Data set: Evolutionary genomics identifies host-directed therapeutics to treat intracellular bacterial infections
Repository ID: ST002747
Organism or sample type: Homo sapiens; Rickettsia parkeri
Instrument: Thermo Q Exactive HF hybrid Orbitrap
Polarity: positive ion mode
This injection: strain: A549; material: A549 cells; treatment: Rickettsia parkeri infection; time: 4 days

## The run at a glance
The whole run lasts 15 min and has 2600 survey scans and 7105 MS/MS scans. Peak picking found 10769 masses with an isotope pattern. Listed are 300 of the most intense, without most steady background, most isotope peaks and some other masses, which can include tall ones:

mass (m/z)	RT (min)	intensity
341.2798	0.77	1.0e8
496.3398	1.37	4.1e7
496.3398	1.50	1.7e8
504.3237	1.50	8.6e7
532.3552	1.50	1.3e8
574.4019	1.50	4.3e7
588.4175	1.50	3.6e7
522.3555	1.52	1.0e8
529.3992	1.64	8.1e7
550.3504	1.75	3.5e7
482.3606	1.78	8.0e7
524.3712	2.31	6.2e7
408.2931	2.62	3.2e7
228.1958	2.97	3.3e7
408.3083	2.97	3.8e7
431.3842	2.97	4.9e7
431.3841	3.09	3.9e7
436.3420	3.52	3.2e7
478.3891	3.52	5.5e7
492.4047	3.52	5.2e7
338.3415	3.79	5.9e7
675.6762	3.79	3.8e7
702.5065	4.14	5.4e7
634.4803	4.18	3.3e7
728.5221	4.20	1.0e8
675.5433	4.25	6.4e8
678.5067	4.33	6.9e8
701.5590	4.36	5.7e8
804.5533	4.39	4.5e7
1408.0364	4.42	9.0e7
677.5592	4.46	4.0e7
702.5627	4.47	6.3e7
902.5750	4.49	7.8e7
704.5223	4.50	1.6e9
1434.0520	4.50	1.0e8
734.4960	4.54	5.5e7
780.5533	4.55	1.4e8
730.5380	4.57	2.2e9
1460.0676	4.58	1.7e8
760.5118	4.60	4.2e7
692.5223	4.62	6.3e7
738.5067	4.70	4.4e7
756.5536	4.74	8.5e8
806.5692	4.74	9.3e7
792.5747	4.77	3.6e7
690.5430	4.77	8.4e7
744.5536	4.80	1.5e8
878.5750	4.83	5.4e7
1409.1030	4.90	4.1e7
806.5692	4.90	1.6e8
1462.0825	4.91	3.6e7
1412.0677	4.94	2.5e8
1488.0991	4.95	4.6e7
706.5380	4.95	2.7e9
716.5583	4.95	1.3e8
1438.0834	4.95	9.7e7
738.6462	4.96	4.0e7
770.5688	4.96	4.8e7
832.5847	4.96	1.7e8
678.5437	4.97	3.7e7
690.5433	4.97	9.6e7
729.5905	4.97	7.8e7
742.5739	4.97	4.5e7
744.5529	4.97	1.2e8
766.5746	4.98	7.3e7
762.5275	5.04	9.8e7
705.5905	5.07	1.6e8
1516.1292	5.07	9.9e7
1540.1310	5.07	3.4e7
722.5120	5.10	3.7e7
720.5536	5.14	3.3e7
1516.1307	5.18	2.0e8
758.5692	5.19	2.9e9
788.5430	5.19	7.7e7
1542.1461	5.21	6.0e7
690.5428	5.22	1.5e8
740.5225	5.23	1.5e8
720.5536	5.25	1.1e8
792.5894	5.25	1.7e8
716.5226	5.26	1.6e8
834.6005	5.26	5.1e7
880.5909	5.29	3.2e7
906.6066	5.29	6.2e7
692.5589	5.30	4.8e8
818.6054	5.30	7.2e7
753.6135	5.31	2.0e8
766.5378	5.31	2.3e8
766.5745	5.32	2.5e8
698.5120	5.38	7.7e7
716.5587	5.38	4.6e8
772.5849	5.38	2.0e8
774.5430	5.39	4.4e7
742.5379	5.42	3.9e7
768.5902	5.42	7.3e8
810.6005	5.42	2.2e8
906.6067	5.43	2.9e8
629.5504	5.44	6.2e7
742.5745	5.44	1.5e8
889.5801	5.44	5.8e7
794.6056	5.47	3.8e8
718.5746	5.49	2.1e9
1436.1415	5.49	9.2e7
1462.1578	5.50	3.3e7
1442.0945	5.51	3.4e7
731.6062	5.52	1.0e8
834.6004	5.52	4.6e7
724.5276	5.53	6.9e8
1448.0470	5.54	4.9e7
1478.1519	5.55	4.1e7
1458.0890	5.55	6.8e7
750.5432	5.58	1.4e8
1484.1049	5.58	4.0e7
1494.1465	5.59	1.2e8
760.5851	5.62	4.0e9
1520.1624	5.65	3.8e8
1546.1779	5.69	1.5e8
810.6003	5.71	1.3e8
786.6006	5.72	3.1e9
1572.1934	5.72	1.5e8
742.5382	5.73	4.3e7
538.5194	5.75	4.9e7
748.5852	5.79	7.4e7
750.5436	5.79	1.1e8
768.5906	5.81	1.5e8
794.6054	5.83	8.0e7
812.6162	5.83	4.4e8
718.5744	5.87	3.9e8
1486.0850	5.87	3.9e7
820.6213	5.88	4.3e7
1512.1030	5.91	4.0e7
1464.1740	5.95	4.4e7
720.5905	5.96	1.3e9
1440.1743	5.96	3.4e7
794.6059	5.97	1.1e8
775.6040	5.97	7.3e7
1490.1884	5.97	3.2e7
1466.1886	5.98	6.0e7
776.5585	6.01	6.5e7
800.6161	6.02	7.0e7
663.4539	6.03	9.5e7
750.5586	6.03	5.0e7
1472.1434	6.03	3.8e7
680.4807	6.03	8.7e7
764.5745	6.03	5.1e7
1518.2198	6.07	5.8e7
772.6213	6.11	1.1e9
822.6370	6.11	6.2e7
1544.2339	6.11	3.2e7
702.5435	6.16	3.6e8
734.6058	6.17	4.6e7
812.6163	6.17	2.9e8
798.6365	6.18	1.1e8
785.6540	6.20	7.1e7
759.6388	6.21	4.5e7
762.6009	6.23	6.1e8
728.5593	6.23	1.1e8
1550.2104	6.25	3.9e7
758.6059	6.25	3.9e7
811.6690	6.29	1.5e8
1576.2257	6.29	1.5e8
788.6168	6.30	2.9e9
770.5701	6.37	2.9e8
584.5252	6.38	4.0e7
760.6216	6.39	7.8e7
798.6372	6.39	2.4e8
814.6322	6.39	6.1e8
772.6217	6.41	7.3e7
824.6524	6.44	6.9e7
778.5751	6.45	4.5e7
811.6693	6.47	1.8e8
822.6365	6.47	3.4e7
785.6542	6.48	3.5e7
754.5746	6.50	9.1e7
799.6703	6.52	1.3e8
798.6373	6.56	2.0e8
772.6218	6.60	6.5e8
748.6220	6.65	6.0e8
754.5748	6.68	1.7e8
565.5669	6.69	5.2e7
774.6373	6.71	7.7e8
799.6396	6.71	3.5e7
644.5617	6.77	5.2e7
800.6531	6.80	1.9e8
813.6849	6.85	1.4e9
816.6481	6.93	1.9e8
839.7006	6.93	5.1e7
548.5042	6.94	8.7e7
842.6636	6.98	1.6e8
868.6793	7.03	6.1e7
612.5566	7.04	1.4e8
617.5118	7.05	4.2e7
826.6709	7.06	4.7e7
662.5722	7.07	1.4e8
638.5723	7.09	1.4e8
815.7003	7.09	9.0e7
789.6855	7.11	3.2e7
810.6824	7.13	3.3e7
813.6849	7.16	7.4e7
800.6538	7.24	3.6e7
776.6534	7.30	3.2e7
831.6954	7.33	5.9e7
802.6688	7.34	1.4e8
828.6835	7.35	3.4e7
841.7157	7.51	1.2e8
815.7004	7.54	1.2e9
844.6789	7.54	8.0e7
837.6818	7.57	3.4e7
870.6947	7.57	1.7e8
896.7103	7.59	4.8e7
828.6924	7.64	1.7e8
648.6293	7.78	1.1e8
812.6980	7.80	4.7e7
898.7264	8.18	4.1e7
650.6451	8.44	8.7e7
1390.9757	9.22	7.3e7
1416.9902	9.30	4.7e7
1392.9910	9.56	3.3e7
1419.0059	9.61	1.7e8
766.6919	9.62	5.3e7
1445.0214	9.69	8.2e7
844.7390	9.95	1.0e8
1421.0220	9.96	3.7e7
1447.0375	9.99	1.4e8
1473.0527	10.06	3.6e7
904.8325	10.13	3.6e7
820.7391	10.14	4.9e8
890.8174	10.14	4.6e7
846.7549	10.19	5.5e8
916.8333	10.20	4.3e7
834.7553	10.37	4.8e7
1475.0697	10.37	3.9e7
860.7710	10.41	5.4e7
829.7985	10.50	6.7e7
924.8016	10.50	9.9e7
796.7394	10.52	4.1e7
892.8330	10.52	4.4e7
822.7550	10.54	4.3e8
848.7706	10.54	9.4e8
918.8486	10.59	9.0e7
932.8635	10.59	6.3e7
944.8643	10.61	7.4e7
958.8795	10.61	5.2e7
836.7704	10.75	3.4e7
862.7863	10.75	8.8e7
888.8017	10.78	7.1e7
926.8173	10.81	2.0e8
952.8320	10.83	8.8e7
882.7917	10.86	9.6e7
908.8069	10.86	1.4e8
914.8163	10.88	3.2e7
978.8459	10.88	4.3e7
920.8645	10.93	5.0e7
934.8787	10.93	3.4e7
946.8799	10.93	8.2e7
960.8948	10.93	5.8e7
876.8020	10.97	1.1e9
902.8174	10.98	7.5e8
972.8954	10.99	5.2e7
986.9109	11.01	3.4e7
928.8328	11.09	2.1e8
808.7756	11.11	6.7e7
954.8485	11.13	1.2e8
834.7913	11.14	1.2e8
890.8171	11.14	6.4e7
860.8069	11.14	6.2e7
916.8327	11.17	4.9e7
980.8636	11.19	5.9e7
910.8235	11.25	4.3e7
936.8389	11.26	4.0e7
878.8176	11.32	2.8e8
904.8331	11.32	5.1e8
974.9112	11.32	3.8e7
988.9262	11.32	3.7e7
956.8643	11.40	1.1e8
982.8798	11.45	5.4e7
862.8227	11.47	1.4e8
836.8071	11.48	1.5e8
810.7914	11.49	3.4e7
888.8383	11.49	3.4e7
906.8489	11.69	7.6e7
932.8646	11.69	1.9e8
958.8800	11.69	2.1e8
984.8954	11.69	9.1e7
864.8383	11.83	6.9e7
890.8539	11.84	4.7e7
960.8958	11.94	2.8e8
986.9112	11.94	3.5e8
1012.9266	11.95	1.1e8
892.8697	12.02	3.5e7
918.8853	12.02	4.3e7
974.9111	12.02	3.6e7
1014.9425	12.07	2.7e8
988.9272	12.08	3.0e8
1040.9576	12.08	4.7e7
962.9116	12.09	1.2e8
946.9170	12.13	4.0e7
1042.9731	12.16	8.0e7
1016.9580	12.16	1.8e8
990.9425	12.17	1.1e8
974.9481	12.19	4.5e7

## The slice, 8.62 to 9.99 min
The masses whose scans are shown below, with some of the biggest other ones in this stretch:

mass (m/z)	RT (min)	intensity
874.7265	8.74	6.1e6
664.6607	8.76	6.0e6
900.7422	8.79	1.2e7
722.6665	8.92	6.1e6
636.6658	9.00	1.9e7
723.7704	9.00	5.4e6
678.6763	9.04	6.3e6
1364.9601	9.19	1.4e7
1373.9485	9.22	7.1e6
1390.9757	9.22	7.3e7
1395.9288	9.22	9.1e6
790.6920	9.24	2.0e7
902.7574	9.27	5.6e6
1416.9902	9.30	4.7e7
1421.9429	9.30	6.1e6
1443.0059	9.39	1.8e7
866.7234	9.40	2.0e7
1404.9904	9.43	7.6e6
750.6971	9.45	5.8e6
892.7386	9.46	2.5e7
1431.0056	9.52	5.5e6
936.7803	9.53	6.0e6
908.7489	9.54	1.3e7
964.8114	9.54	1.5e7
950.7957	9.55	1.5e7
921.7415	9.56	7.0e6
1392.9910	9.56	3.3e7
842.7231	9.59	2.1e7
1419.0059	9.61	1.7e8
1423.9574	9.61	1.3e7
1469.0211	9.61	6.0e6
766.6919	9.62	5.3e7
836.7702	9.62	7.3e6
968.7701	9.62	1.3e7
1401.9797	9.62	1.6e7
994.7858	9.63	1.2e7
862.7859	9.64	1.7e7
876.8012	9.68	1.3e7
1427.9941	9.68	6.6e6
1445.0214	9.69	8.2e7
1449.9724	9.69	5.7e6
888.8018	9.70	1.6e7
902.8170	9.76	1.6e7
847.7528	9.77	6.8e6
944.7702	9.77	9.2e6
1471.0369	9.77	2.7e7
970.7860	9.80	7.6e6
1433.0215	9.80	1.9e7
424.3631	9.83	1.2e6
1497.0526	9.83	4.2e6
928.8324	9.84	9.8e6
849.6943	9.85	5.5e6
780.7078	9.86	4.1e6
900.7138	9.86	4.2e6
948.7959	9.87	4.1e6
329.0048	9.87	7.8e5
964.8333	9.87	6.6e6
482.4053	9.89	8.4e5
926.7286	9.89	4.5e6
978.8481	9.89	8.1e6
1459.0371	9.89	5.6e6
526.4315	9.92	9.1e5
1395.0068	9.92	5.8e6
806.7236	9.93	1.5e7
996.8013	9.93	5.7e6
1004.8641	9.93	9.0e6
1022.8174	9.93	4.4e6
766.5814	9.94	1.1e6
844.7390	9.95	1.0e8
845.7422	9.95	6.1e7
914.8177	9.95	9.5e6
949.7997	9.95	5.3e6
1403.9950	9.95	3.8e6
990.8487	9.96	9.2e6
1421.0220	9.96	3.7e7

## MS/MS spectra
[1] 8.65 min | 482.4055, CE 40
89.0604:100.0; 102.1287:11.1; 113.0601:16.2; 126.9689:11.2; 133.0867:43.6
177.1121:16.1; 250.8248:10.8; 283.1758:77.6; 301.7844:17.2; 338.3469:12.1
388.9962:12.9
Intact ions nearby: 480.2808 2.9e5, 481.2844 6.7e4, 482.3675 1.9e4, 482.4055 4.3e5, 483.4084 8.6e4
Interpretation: Likely formula C25H52O7 ([M+NH4]+, ion C25H56NO7+). Class: Organooxygen compounds.
Peak formulas, by exact mass:
113.0601 = C6H9O2+
Structure candidates for C25H52O7 [M+NH4]+, most likely first:
CCCCCCCCCCCCCOCCOCCOCCOCCOCCOCCO: 0.28
CCCCCCCCCCCC(C)OCCOCCOCCOCCOCCOCCO (in silico): 0.06
not listed: 0.66

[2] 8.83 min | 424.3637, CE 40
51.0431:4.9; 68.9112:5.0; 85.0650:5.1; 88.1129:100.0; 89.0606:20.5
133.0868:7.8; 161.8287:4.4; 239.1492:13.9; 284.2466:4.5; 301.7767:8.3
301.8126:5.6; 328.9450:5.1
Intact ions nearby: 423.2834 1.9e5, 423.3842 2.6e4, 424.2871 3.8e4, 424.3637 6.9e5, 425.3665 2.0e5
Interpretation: Tentative composition C22H50NO6+. Class: Organooxygen compounds.
Peak formulas, by exact mass:
85.0650 = C5H9O+

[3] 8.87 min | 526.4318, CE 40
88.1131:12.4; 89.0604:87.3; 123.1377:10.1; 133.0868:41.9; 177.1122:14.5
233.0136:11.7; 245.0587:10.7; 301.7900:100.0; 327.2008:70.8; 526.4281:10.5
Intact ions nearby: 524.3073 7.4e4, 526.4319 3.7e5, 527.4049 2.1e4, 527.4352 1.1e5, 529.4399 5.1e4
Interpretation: Composition C27H60NO8+; not identified further. A better scan would help confirm this.

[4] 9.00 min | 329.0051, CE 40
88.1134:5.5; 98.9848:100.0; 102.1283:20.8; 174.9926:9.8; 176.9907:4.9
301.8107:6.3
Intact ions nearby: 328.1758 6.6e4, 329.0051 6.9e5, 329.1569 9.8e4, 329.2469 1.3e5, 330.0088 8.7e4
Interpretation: Tentative composition C9H19Cl3O4P+. The selected precursor is its M+2 isotope peak.

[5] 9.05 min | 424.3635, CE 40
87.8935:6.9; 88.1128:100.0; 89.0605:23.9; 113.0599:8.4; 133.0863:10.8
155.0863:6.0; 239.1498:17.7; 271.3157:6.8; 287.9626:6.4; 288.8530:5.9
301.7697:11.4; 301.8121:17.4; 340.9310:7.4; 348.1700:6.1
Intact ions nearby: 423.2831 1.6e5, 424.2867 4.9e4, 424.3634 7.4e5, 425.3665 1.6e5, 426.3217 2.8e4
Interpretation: Tentative composition C22H50NO6+. A better scan would help confirm this.
Peak formulas, by exact mass:
239.1498 = C10H23O6+
113.0599 = C6H9O2+

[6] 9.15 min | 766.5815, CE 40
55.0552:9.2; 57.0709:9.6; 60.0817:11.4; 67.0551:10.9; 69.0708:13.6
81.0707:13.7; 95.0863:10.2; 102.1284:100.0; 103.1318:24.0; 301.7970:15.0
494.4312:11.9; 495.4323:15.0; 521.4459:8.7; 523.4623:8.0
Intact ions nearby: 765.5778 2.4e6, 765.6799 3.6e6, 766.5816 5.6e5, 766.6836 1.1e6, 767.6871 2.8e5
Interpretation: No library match. No formula scored well. Low-mass fragments fit 102.1284 C6H16N+, 95.0863 C7H11+, 81.0707 C6H9+, 69.0708 C5H9+, 67.0551 C5H7+. The spectrum may be mixed.

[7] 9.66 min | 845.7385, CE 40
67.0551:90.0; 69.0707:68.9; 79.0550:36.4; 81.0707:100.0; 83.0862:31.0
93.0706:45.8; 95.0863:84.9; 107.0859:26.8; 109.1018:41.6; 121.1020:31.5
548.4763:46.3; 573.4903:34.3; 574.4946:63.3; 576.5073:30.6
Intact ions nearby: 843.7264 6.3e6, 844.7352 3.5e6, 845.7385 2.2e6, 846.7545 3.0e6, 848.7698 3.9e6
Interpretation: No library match. No formula scored well. Low-mass fragments fit 121.1020 C9H13+, 109.1018 C8H13+, 107.0859 C8H11+, 95.0863 C7H11+, 93.0706 C7H9+, 83.0862 C6H11+, 81.0707 C6H9+, 79.0550 C6H7+, 69.0707 C5H9+, 67.0551 C5H7+.

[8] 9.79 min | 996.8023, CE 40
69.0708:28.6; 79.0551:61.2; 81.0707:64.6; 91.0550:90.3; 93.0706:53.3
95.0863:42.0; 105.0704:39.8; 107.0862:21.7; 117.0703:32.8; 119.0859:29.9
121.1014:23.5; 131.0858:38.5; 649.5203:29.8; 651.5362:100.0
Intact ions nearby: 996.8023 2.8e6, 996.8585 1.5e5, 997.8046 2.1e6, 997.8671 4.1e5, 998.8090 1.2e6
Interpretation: Composition C65H106NO6+; not identified further. Class: Glycerolipids.
Peak formulas, by exact mass:
131.0858 = C10H11+
121.1014 = C9H13+
119.0859 = C9H11+
117.0703 = C9H9+
107.0862 = C8H11+
105.0704 = C8H9+
95.0863 = C7H11+
93.0706 = C7H9+
91.0550 = C7H7+
81.0707 = C6H9+
79.0551 = C6H7+
69.0708 = C5H9+

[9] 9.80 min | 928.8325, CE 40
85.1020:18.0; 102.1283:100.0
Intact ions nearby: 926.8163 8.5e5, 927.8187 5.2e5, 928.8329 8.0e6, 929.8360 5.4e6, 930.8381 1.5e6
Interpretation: Tentative composition C59H110NO6+.
Peak formulas, by exact mass:
85.1020 = C6H13+

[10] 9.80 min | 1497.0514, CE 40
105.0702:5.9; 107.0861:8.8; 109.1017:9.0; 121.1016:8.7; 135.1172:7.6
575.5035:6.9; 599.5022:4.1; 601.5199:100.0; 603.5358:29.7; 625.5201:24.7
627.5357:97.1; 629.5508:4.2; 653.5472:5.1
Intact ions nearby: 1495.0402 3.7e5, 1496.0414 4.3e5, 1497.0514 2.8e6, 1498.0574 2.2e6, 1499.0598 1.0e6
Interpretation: Tentative composition C83H152NO17P2+. Some main peaks are unassigned, so the spectrum may be mixed.

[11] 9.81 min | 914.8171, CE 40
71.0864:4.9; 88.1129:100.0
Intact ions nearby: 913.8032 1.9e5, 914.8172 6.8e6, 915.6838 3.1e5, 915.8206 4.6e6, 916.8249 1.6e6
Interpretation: Tentative composition C58H108NO6+.
Peak formulas, by exact mass:
71.0864 = C5H11+

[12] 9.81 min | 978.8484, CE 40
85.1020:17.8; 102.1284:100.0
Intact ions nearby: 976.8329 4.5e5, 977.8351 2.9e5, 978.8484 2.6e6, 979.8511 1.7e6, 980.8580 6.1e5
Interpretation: Tentative composition C63H112NO6+.
Peak formulas, by exact mass:
85.1020 = C6H13+

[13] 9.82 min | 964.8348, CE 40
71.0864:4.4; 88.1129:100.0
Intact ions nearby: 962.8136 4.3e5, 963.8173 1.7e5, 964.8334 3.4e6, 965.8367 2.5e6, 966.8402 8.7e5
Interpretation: Tentative composition C62H110NO6+.
Peak formulas, by exact mass:
71.0864 = C5H11+

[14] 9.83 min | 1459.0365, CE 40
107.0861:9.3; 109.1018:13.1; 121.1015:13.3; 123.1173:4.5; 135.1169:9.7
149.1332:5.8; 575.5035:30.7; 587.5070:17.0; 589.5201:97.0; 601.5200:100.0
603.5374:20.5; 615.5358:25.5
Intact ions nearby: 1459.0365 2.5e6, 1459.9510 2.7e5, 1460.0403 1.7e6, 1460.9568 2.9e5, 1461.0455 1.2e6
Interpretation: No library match. No formula scored well. Low-mass fragments fit 149.1332 C11H17+, 121.1015 C9H13+, 109.1018 C8H13+, 107.0861 C8H11+.

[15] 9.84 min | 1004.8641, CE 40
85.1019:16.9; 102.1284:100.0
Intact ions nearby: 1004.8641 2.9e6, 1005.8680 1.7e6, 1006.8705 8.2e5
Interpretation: Tentative composition C65H114NO6+.
Peak formulas, by exact mass:
85.1019 = C6H13+

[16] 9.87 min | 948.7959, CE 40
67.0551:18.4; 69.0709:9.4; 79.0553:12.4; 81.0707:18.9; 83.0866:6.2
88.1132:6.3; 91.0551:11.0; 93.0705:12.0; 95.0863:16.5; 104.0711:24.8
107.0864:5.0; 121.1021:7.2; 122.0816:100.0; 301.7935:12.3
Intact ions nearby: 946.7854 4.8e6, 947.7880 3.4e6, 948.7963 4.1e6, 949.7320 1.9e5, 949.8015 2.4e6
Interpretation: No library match. No formula scored well. Low-mass fragments fit 122.0816 C4H12NO3+, 121.1021 C9H13+, 104.0711 C4H10NO2+, 95.0863 C7H11+, 93.0705 C7H9+, 91.0551 C7H7+, 81.0707 C6H9+, 67.0551 C5H7+.

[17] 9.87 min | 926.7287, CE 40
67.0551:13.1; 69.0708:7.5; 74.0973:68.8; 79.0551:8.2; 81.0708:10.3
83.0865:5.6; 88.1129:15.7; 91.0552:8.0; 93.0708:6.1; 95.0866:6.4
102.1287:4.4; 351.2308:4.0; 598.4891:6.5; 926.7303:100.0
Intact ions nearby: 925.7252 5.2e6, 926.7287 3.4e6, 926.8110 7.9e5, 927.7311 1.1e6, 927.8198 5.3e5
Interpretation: Composition C59H98NaO6+; not identified further. The selected precursor is its M+1 isotope peak.

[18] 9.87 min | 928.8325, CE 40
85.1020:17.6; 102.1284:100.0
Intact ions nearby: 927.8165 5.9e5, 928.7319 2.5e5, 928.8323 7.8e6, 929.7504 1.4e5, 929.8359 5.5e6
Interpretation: Tentative composition C59H110NO6+.
Peak formulas, by exact mass:
85.1020 = C6H13+

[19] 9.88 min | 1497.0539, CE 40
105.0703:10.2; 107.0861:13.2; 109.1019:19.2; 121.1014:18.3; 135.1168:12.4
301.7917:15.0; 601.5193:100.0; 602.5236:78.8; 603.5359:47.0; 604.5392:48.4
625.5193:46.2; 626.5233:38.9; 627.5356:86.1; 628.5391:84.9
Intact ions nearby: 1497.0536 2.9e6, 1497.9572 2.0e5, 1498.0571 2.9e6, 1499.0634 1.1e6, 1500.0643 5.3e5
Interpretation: Tentative composition C83H152NO17P2+. Some main peaks are unassigned, so the spectrum may be mixed.

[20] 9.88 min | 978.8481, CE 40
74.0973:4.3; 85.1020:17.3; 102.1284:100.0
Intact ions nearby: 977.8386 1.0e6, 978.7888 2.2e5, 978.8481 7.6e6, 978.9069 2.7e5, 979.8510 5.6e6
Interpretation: Tentative composition C63H112NO6+.
Peak formulas, by exact mass:
85.1020 = C6H13+

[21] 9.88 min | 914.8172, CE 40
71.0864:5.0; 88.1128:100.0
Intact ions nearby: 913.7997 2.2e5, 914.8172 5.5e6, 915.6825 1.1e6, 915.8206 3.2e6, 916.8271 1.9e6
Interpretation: Tentative composition C58H108NO6+. Class: Glycerolipids.
Peak formulas, by exact mass:
71.0864 = C5H11+

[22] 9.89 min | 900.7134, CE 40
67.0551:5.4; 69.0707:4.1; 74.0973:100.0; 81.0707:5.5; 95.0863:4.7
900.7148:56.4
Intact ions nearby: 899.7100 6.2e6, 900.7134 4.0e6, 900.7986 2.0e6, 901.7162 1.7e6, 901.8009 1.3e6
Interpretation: Composition C57H96NaO6+; not identified further. The selected precursor is its M+1 isotope peak.

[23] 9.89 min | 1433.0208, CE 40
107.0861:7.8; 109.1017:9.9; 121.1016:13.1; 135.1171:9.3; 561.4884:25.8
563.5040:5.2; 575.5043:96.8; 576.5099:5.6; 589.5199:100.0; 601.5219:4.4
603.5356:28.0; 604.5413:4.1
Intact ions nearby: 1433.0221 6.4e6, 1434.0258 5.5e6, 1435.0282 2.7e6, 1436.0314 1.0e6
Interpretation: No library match. No formula scored well. Low-mass fragments fit 121.1016 C9H13+, 109.1017 C8H13+, 107.0861 C8H11+.

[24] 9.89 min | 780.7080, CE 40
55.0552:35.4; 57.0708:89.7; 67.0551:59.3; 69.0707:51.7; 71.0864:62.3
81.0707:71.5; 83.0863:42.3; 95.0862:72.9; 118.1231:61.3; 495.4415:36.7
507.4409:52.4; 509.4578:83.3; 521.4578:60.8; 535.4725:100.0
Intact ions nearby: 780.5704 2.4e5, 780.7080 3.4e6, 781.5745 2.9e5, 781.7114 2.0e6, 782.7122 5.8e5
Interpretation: Composition C48H94NO6+; not identified further. Class: Glycerolipids.
Peak formulas, by exact mass:
95.0862 = C7H11+
83.0863 = C6H11+
81.0707 = C6H9+
71.0864 = C5H11+
69.0707 = C5H9+
67.0551 = C5H7+
57.0708 = C4H9+
55.0552 = C4H7+

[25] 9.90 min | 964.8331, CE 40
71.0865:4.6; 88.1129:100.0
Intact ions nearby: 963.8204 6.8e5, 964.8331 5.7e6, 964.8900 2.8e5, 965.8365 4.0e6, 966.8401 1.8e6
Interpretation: Tentative composition C62H110NO6+. Class: Glycerolipids.
Peak formulas, by exact mass:
71.0865 = C5H11+

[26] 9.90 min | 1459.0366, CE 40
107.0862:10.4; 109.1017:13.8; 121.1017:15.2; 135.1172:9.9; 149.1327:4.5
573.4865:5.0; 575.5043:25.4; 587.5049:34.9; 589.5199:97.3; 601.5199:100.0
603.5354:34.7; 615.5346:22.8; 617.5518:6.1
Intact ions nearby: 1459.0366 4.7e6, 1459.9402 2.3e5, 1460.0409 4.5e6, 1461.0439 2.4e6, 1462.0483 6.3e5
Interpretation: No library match. No formula scored well. Low-mass fragments fit 135.1172 C10H15+, 121.1017 C9H13+, 109.1017 C8H13+, 107.0862 C8H11+.

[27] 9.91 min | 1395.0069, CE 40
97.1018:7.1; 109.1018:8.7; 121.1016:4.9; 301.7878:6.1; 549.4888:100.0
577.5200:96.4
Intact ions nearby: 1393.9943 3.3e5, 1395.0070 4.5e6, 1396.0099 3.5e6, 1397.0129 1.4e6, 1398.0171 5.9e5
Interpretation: Tentative composition C75H146NO17P2+. Some main peaks are unassigned, so the spectrum may be mixed.

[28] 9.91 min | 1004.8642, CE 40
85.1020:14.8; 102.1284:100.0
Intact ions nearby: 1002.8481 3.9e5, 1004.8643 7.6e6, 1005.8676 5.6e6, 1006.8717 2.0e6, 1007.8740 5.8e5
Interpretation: Tentative composition C65H114NO6+. Class: Glycerolipids.
Peak formulas, by exact mass:
85.1020 = C6H13+

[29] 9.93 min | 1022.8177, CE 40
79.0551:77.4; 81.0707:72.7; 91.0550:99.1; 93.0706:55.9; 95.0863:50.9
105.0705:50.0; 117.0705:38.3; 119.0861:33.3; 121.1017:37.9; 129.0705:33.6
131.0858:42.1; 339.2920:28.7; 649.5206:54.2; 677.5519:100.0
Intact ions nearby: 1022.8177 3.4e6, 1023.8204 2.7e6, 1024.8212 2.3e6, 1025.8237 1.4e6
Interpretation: Composition C67H108NO6+; not identified further. Class: Glycerolipids.
Peak formulas, by exact mass:
339.2920 = C21H39O3+
131.0858 = C10H11+
129.0705 = C10H9+
121.1017 = C9H13+
119.0861 = C9H11+
117.0705 = C9H9+
105.0705 = C8H9+
95.0863 = C7H11+
93.0706 = C7H9+
91.0550 = C7H7+
81.0707 = C6H9+
79.0551 = C6H7+

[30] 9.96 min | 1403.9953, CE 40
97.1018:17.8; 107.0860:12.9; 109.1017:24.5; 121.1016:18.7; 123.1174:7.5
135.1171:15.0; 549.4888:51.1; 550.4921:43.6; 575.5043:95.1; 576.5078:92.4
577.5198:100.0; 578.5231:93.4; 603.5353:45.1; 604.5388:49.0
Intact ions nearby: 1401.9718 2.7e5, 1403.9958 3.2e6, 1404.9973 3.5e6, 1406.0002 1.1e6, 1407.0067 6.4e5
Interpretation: Composition C77H145O17P2+; not identified further. Some main peaks are unassigned, so the spectrum may be mixed.

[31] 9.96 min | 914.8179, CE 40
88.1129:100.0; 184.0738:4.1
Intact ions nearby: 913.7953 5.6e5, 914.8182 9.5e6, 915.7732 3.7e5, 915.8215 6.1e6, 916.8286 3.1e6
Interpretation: Tentative composition C58H108NO6+.

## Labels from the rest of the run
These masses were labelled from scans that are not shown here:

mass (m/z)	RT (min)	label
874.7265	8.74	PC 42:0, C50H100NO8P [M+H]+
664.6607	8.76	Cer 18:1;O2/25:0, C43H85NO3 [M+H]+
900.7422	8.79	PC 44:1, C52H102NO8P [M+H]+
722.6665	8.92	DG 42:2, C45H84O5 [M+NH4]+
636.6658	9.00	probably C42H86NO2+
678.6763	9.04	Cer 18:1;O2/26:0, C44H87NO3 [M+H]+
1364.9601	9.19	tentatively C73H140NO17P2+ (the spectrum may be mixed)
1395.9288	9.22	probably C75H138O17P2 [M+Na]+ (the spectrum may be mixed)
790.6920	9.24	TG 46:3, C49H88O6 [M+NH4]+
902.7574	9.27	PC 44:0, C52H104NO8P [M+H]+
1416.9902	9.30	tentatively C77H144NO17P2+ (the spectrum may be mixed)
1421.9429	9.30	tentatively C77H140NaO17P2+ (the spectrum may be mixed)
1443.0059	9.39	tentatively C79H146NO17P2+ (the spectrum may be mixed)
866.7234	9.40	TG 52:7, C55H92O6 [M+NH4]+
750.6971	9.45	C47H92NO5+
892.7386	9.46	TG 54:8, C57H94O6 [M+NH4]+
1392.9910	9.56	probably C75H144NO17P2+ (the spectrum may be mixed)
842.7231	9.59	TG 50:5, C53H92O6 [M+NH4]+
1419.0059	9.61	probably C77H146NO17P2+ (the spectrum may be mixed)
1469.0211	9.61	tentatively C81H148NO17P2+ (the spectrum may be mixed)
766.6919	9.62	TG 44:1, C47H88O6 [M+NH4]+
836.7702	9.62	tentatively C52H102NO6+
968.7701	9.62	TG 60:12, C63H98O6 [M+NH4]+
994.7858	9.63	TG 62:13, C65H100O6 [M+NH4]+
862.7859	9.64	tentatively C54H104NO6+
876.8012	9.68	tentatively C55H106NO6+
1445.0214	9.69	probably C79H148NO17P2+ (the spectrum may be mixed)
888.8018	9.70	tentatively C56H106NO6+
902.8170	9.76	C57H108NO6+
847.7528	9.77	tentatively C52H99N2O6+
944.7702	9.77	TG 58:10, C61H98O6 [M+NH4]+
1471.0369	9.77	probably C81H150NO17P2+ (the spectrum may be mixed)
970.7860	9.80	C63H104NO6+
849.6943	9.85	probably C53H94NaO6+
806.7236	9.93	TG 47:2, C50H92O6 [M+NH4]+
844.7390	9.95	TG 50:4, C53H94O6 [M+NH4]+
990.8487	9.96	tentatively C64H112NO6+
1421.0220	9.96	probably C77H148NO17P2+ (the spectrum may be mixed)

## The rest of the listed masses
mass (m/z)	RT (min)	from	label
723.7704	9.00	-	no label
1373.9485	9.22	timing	probably [M+H]+ of the molecule that gives 1395.9288 (C75H138O17P2)
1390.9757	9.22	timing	probably [M+NH4]+ of the molecule that gives 1395.9288 (C75H138O17P2)
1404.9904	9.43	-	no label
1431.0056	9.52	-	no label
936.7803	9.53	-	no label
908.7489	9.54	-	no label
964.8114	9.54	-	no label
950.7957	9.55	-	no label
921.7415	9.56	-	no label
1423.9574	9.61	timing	probably [M+Na]+ of the molecule that gives 1419.0059 (C77H142O17P2)
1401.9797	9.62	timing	probably [M+H]+ of the molecule that gives 1419.0059 (C77H142O17P2)
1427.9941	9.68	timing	probably [M+H]+ of the molecule that gives 1445.0214 (C79H144O17P2)
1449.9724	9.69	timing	probably [M+Na]+ of the molecule that gives 1445.0214 (C79H144O17P2)
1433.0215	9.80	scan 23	no label
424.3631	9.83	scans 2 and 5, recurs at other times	tentatively C22H50NO6+ (perhaps background, or a peak's tail)
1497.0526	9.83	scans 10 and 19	tentatively C83H152NO17P2+ (the spectrum may be mixed)
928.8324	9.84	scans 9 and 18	tentatively C59H110NO6+
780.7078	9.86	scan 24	C48H94NO6+
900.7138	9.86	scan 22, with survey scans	probably an isotope peak of 899.7101
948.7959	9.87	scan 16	no label
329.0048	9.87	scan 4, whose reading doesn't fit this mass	no label
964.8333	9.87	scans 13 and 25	tentatively C62H110NO6+
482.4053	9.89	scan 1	probably C25H52O7 [M+NH4]+
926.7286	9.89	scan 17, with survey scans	probably an isotope peak of 925.7255
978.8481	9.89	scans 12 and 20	tentatively C63H112NO6+
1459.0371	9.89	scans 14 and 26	no label
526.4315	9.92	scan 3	probably C27H60NO8+
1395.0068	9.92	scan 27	tentatively C75H146NO17P2+ (the spectrum may be mixed)
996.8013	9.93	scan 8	C65H106NO6+
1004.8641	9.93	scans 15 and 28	tentatively C65H114NO6+
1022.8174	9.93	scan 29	C67H108NO6+
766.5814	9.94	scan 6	no label
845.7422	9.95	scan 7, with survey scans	probably an isotope peak of 844.7390
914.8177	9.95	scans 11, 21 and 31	tentatively C58H108NO6+
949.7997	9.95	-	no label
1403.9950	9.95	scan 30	probably C77H145O17P2+ (the spectrum may be mixed)

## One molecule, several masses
- At 9.22 min, 3 masses probably come from one molecule, C75H138O17P2: 1395.9288 [M+Na]+, 1373.9485 [M+H]+ and 1390.9757 [M+NH4]+.
- At 9.61 min, 3 masses probably come from one molecule, C77H142O17P2: 1419.0059 [M+NH4]+, 1401.9797 [M+H]+ and 1423.9574 [M+Na]+.
- At 9.69 min, 3 masses probably come from one molecule, C79H144O17P2: 1445.0214 [M+NH4]+, 1427.9941 [M+H]+ and 1449.9724 [M+Na]+.